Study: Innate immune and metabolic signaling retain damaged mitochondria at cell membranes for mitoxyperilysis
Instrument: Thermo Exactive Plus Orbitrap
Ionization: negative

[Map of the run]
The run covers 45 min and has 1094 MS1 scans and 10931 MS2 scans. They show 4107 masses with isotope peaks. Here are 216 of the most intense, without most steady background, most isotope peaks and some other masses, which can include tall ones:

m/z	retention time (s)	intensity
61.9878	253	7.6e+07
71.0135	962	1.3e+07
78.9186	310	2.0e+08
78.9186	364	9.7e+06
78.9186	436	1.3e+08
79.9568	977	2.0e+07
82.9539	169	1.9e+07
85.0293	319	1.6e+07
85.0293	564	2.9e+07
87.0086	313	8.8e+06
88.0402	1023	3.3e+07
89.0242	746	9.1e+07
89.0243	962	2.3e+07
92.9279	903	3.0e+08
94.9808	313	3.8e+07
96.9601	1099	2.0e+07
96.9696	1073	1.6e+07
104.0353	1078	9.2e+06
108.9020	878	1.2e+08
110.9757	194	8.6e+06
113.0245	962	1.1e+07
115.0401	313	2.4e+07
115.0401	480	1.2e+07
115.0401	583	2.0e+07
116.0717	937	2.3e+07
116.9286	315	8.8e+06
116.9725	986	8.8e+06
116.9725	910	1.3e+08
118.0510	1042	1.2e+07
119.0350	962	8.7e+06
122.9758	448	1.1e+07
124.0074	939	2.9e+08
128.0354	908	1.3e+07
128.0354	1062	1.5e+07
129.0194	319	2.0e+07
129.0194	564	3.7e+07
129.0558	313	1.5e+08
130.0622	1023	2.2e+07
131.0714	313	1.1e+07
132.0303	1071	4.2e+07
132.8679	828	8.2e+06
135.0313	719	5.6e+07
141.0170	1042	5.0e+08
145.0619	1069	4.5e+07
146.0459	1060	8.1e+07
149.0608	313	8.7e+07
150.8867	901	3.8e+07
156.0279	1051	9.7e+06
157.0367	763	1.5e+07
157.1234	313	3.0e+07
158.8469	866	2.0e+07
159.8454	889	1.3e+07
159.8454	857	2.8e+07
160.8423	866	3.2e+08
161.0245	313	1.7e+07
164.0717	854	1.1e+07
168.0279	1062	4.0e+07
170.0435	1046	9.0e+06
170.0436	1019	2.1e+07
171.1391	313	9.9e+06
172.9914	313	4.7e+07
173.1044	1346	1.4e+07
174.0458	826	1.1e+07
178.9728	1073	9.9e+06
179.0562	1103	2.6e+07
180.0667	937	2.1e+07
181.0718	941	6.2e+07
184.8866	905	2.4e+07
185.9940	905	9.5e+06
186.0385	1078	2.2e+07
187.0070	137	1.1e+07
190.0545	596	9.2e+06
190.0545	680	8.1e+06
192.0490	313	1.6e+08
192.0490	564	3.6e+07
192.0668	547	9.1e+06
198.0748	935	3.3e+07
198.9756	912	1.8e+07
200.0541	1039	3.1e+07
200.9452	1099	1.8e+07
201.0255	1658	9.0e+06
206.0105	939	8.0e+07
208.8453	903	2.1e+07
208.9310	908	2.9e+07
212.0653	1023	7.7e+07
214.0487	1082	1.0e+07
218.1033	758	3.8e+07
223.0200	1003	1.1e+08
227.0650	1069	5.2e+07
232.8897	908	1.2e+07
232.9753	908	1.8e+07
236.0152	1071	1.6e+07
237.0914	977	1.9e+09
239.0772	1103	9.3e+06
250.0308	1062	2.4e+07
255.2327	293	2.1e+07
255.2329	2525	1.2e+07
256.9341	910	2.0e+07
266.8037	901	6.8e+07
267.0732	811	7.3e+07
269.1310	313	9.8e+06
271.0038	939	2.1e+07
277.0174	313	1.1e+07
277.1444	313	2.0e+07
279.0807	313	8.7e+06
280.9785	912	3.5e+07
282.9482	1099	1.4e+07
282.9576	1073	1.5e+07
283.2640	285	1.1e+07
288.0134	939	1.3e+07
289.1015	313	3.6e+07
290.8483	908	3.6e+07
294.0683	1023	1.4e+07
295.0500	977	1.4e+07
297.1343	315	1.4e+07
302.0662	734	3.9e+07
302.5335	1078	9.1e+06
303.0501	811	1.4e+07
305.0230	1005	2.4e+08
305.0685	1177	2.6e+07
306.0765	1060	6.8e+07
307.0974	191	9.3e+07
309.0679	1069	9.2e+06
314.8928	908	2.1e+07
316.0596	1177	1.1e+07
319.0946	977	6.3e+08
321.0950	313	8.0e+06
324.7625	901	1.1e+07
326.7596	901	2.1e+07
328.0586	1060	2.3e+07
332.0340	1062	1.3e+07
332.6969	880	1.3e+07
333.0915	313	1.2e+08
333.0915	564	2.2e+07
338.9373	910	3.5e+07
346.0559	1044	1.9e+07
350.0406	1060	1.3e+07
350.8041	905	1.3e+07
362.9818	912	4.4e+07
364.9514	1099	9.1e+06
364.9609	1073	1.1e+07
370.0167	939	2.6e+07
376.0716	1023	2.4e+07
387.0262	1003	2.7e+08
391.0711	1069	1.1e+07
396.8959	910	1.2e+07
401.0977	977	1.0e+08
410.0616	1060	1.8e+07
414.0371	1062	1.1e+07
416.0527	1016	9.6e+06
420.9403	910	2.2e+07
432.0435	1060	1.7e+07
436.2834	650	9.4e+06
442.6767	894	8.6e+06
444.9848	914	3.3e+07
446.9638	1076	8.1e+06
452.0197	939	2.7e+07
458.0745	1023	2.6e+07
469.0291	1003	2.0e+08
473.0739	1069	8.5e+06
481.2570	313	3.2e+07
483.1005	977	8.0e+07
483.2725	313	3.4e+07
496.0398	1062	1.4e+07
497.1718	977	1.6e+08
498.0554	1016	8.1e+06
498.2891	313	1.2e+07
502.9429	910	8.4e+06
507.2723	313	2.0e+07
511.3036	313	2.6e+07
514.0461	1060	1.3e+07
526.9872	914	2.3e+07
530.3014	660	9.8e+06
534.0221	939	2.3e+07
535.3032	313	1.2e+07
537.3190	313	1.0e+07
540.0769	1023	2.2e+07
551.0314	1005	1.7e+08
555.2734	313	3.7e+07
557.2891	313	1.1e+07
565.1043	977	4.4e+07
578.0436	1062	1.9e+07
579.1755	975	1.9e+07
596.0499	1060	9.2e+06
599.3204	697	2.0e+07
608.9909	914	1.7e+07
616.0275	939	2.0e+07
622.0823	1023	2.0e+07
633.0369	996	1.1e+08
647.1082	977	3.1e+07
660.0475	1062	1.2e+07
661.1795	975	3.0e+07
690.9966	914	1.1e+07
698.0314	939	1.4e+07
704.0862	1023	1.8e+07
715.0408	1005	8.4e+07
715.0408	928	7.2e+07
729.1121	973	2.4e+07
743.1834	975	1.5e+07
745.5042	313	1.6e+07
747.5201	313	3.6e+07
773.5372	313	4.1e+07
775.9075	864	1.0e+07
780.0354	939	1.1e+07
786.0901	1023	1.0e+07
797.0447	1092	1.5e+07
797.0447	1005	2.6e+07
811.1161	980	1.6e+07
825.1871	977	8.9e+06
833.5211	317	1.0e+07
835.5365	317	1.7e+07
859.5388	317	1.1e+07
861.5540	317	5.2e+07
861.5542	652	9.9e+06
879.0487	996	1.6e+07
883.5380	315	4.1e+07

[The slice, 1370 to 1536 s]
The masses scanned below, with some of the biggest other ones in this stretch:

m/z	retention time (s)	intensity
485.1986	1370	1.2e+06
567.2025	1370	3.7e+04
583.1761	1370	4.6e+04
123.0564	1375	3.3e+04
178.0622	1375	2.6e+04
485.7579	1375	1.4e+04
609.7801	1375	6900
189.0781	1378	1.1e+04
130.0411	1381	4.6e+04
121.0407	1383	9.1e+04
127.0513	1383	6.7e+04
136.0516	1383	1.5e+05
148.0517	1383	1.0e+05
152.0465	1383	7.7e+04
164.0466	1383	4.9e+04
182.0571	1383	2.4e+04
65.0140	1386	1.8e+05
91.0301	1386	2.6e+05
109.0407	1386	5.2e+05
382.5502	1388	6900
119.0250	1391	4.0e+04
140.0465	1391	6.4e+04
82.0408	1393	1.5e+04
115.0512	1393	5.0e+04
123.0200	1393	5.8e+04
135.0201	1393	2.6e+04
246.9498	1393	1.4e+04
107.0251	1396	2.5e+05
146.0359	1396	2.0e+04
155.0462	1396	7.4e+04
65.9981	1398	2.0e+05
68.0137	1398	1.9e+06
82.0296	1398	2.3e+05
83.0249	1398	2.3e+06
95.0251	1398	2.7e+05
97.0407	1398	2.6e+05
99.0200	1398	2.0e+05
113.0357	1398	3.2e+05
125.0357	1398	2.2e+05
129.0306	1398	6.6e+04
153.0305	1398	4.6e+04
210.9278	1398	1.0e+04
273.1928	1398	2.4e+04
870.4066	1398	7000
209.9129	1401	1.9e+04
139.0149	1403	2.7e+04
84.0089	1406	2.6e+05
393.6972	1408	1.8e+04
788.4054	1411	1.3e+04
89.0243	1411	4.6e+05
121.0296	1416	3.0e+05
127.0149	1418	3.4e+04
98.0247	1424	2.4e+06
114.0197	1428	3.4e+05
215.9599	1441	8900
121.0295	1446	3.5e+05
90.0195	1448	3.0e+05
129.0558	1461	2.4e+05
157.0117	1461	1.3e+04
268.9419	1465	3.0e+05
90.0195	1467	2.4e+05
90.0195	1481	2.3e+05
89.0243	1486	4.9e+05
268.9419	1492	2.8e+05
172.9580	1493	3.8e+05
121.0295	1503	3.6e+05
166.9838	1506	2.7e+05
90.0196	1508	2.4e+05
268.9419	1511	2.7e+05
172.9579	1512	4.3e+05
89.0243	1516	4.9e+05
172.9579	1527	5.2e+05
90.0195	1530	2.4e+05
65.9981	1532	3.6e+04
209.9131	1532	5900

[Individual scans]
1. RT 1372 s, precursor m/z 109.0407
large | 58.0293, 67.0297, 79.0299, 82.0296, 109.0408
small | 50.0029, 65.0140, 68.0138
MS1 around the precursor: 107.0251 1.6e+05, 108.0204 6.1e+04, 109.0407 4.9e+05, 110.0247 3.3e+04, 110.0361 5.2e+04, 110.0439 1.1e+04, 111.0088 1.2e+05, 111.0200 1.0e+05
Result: Likely formula C5H6N2O ([M-H]-, ion C5H5N2O-).
Possible structures for C5H6N2O [M-H]- (probability): N-[(Z)-2-cyanoethenyl]acetamide, CC(=O)NC=CC#N 50%; N-(1-cyanoethenyl)acetamide, C=C(C#N)NC(C)=O 12%; 1-Acetylimidazole, CC(=O)n1ccnc1 4%; other 34%
Assigned peaks: 50.0029 C3N- (loss of C2H5NO); 65.0140 C3HN2- (loss of C2H4O); 67.0297 C3H3N2- (loss of C2H2O); 68.0138 C3H2NO- (loss of C2H3N); 79.0299 C4H3N2- (loss of CH2O); 82.0296 C4H4NO- (loss of HCN); 109.0408 precursor

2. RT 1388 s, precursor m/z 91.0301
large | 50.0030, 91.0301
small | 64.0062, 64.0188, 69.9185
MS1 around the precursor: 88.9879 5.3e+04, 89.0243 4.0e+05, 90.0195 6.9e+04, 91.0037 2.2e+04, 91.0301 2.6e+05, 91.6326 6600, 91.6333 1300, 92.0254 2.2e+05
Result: Likely formula C5H4N2 ([M-H]-, ion C5H3N2-).
Possible structures for C5H4N2 [M-H]- (probability): Pyrrole-2-carbonitrile, N#Cc1ccc[nH]1 31%; 1H-pyrrole-3-carbonitrile, N#Cc1cc[nH]c1 6%; other 63%
Assigned peaks: 50.0030 C3N- (loss of C2H3N); 64.0188 C4H2N- (loss of HCN); 91.0301 precursor

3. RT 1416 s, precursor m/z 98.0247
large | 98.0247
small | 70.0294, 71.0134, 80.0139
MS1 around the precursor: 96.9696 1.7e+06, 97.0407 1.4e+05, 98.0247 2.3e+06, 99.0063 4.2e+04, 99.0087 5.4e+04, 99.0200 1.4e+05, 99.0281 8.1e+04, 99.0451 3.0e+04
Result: Likely formula C4H5NO2 ([M-H]-, ion C4H4NO2-).
Possible structures for C4H5NO2 [M-H]- (probability): Succinimide, O=C1CCC(=O)N1 59%; other 41%
Assigned peaks: 70.0294 C3H4NO- (loss of CO); 71.0134 C3H3O2- (loss of HCN); 80.0139 C4H2NO- (loss of H2O); 98.0247 precursor

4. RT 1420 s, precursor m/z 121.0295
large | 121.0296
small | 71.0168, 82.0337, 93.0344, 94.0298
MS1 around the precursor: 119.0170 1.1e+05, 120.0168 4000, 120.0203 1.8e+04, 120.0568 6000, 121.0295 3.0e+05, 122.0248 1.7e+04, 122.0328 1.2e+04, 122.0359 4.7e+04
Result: The ion is C7H5O2-.
Assigned peaks: 93.0344 C6H5O- (loss of CO); 121.0296 precursor

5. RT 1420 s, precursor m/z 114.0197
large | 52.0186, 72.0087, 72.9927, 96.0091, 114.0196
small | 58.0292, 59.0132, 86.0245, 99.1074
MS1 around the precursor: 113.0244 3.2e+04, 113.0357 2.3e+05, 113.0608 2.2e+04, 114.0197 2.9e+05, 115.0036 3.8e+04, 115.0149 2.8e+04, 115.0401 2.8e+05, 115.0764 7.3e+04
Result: The ion is C4H4NO3-.
Assigned peaks: 52.0186 C3H2N- (loss of CH2O3); 72.0087 C2H2NO2- (loss of C2H2O); 72.9927 C2HO3- (loss of C2H3N); 86.0245 C3H4NO2- (loss of CO); 96.0091 C4H2NO2- (loss of H2O); 114.0196 precursor

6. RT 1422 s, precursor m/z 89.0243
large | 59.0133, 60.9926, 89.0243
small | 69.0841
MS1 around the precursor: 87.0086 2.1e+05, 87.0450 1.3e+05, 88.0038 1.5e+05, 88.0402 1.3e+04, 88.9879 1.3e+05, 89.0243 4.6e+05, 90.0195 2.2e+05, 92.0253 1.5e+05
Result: Likely formula C3H6O3 ([M-H]-, ion C3H5O3-).
Possible structures for C3H6O3 [M-H]- (probability): 3-hydroxypropionic acid, O=C(O)CCO 35%; Dihydroxyacetone, O=C(CO)CO 12%; oxetane-2,2-diol, OC1(O)CCO1 7%; 3-(hydroxymethyl)oxiran-2-ol, OCC1OC1O 4%; other 42%
Assigned peaks: 59.0133 C2H3O2- (loss of CH2O); 60.9926 CHO3- (loss of C2H4); 89.0243 precursor

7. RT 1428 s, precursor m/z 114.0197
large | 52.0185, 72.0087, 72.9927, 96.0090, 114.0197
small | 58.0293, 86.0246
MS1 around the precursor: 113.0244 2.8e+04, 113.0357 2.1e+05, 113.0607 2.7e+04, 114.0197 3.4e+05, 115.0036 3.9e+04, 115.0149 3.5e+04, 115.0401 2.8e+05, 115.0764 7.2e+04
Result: The ion is C4H4NO3-.
Assigned peaks: 52.0185 C3H2N- (loss of CH2O3); 72.0087 C2H2NO2- (loss of C2H2O); 72.9927 C2HO3- (loss of C2H3N); 96.0090 C4H2NO2- (loss of H2O); 114.0197 precursor

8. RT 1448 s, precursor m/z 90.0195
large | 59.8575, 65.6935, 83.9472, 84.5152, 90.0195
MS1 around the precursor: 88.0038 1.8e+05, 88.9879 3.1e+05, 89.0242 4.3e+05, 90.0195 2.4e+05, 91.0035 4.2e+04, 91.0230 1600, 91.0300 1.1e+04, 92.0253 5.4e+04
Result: Ion formula probably C2H4NO3-. A better scan would help confirm this.

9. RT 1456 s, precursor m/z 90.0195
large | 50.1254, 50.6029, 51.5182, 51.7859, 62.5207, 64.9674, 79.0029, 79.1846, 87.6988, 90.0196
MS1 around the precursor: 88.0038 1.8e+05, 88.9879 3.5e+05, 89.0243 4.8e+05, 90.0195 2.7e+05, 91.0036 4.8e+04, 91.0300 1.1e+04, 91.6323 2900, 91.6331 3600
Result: Ion formula probably C2H4NO3-. A better scan would help confirm this. Some main peaks are unassigned, so the spectrum may be mixed.

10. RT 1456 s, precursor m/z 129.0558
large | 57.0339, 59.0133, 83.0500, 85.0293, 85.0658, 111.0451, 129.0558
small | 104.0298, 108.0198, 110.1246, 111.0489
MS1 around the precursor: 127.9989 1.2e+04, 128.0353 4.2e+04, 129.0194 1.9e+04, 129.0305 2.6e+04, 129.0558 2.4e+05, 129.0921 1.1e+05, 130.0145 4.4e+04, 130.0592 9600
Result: The ion is C6H9O3-.
Assigned peaks: 57.0339 C3H5O- (loss of C3H4O2); 59.0133 C2H3O2- (loss of C4H6O); 83.0500 C5H7O- (loss of CH2O2); 85.0293 C4H5O2- (loss of C2H4O); 85.0658 C5H9O- (loss of CO2); 111.0451 C6H7O2- (loss of H2O); 129.0558 precursor

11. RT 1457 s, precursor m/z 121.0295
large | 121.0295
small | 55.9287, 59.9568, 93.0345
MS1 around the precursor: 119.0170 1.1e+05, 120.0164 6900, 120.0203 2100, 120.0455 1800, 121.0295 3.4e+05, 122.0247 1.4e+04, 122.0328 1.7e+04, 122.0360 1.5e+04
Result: The ion is C7H5O2-.
Assigned peaks: 93.0345 C6H5O- (loss of CO); 121.0295 precursor

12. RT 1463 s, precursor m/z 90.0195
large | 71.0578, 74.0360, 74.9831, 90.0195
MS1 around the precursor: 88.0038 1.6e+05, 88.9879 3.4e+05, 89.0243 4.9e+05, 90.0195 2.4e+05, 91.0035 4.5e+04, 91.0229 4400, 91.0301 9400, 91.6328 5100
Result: Ion formula probably C2H4NO3-. A better scan would help confirm this. Some main peaks are unassigned, so the spectrum may be mixed.

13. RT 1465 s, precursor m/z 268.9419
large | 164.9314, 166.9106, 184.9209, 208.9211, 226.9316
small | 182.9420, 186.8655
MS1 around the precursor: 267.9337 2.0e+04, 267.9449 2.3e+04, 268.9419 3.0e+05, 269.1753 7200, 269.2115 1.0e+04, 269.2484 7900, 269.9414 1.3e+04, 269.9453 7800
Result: Reads as inorganic or metal-containing ion.

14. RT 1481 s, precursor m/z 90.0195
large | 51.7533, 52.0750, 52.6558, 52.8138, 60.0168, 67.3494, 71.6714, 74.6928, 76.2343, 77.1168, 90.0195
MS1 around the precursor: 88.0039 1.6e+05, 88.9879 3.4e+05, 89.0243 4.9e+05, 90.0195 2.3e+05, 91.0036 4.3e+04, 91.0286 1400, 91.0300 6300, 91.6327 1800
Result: Ion formula probably C2H4NO3-. A better scan would help confirm this. Some main peaks are unassigned, so the spectrum may be mixed.

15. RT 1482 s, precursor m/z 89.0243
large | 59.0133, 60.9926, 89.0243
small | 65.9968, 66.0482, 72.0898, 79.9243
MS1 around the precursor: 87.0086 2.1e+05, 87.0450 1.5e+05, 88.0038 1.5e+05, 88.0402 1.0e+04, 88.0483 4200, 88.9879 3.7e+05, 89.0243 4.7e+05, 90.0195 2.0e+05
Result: Likely formula C3H6O3 ([M-H]-, ion C3H5O3-). A better scan would help confirm this.
Possible structures for C3H6O3 [M-H]- (probability): 3-hydroxypropionic acid, O=C(O)CCO 44%; Dihydroxyacetone, O=C(CO)CO 12%; oxetane-2,2-diol, OC1(O)CCO1 3%; other 41%
Assigned peaks: 59.0133 C2H3O2- (loss of CH2O); 60.9926 CHO3- (loss of C2H4); 89.0243 precursor

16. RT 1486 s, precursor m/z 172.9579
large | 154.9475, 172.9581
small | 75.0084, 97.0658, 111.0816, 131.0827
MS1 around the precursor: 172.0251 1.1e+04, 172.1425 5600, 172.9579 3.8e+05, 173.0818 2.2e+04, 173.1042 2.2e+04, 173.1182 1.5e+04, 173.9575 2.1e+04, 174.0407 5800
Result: Reads as inorganic or metal-containing ion.

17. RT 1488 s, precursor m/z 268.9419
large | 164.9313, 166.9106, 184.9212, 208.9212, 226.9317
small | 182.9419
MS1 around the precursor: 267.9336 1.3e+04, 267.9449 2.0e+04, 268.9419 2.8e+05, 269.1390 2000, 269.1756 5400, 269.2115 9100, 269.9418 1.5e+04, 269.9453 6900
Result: Reads as inorganic or metal-containing ion.

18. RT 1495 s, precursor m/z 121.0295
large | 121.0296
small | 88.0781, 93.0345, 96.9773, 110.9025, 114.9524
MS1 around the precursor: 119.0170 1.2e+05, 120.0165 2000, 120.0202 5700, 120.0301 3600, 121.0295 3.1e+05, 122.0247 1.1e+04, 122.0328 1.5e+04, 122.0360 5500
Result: The ion is C7H5O2-.
Assigned peaks: 93.0345 C6H5O- (loss of CO); 121.0296 precursor

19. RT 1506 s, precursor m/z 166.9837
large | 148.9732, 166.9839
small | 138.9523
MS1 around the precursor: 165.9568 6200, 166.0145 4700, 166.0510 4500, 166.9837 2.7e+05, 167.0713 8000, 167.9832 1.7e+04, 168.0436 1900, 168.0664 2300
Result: Reads as iron adduct ion (FeC3H11O2S-). A better scan would help confirm this.

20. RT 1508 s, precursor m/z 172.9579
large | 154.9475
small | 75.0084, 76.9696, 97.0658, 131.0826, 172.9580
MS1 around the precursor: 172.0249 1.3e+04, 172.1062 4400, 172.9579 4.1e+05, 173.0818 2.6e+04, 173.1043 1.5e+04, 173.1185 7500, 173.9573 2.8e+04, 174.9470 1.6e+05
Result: Reads as inorganic or metal-containing ion.

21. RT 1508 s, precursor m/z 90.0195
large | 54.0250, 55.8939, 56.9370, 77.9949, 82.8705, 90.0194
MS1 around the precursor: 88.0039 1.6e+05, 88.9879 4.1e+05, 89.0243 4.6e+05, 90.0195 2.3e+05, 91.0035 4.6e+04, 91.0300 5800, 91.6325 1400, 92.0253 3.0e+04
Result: Reads as inorganic or metal-containing ion.

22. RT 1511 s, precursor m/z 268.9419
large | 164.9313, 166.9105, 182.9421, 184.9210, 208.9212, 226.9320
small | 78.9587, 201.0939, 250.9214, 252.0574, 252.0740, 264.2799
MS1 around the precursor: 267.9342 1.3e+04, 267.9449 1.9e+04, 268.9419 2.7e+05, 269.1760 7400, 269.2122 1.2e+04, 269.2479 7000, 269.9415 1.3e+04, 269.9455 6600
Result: Reads as inorganic or metal-containing ion.

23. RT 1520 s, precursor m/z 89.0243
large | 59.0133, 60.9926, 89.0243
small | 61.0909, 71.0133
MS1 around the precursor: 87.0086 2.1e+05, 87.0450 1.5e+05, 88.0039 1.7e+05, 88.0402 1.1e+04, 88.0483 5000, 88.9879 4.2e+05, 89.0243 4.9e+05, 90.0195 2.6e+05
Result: Likely formula C3H6O3 ([M-H]-, ion C3H5O3-).
Possible structures for C3H6O3 [M-H]- (probability): 3-hydroxypropionic acid, O=C(O)CCO 49%; Dihydroxyacetone, O=C(CO)CO 14%; oxetane-2,2-diol, OC1(O)CCO1 3%; other 34%
Assigned peaks: 59.0133 C2H3O2- (loss of CH2O); 60.9926 CHO3- (loss of C2H4); 89.0243 precursor

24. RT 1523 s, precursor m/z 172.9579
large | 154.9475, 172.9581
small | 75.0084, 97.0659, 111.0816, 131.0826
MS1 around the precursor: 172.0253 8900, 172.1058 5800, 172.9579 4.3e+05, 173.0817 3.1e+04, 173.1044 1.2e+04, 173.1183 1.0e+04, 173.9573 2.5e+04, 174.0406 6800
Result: Reads as inorganic or metal-containing ion.

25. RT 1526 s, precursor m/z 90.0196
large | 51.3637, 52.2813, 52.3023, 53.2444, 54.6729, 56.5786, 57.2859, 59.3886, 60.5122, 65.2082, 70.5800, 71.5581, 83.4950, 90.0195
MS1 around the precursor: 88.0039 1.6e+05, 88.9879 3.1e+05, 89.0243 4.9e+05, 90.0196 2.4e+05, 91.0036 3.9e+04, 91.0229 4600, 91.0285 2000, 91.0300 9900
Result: Ion formula probably C2H4NO3-. A better scan would help confirm this. Some main peaks are unassigned, so the spectrum may be mixed.

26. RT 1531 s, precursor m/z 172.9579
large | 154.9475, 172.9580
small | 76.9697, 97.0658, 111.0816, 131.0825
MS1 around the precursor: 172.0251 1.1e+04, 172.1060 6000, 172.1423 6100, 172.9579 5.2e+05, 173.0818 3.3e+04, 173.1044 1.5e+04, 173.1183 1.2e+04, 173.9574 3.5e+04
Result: Reads as inorganic or metal-containing ion.

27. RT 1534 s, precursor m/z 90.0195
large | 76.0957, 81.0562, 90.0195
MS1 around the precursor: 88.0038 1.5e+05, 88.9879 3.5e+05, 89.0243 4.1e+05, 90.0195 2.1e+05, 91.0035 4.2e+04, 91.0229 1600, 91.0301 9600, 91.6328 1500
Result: Ion formula probably C2H4NO3-. A better scan would help confirm this.

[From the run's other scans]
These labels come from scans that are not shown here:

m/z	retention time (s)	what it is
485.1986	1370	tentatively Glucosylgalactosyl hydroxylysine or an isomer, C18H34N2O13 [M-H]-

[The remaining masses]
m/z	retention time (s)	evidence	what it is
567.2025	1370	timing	probably [M-H+CH3COONa]- of the molecule that gives 485.1986 (tentatively Glucosylgalactosyl hydroxylysine or an isomer)
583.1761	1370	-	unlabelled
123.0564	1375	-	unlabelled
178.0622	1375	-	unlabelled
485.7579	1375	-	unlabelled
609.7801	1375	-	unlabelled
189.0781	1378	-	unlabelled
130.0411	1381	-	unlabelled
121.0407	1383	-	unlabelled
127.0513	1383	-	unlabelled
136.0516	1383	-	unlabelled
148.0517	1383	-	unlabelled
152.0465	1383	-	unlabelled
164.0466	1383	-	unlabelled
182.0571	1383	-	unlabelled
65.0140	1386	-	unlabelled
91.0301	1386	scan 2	probably C5H4N2 [M-H]-
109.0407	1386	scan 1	probably C5H6N2O [M-H]-
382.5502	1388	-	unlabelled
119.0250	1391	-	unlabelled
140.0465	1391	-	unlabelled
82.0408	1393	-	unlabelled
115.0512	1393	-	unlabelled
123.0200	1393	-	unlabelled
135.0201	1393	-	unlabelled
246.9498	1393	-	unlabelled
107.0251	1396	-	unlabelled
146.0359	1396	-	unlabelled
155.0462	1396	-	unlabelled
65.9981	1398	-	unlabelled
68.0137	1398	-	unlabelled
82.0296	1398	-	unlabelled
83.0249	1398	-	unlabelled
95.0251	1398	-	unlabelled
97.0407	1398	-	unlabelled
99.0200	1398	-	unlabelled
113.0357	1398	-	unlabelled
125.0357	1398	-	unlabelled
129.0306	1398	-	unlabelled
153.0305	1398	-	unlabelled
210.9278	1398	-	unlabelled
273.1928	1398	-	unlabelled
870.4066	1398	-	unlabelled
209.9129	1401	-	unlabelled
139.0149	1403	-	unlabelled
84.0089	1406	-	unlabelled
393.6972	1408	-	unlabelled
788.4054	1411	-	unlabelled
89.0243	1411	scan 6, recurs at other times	probably C3H6O3 [M-H]- (perhaps background, or a peak's tail)
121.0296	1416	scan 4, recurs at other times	C7H5O2- (perhaps background, or a peak's tail)
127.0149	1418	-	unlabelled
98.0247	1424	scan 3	probably C4H5NO2 [M-H]-
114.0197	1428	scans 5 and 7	C4H4NO3-
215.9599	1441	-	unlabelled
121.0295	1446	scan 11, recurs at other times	C7H5O2- (perhaps background, or a peak's tail)
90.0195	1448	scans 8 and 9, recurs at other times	tentatively C2H4NO3- (perhaps background, or a peak's tail)
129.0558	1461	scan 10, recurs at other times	C6H9O3- (perhaps background, or a peak's tail)
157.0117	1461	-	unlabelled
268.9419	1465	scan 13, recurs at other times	probably an inorganic or metal-containing ion (perhaps background, or a peak's tail)
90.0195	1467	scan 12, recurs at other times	tentatively C2H4NO3- (the spectrum may be mixed) (perhaps background, or a peak's tail)
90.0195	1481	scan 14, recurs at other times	tentatively C2H4NO3- (the spectrum may be mixed) (perhaps background, or a peak's tail)
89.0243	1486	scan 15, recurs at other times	probably C3H6O3 [M-H]- (perhaps background, or a peak's tail)
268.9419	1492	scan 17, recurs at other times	probably an inorganic or metal-containing ion (perhaps background, or a peak's tail)
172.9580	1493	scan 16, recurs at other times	probably an inorganic or metal-containing ion (perhaps background, or a peak's tail)
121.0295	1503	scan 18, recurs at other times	C7H5O2- (perhaps background, or a peak's tail)
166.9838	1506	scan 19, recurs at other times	probably an iron adduct ion (perhaps background, or a peak's tail)
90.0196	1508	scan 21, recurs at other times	probably an inorganic or metal-containing ion (perhaps background, or a peak's tail)
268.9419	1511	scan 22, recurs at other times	probably an inorganic or metal-containing ion (perhaps background, or a peak's tail)
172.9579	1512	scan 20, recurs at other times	probably an inorganic or metal-containing ion (perhaps background, or a peak's tail)
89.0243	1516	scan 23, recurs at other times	probably C3H6O3 [M-H]- (perhaps background, or a peak's tail)
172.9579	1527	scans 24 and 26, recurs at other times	probably an inorganic or metal-containing ion (perhaps background, or a peak's tail)
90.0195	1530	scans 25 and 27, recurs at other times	tentatively C2H4NO3- (the spectrum may be mixed) (perhaps background, or a peak's tail)
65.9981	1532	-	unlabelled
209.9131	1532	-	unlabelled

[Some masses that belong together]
- At 1370 s, 2 masses probably come from one molecule, tentatively Glucosylgalactosyl hydroxylysine or an isomer (C18H34N2O13): 485.1986 [M-H]- and 567.2025 [M-H+CH3COONa]-.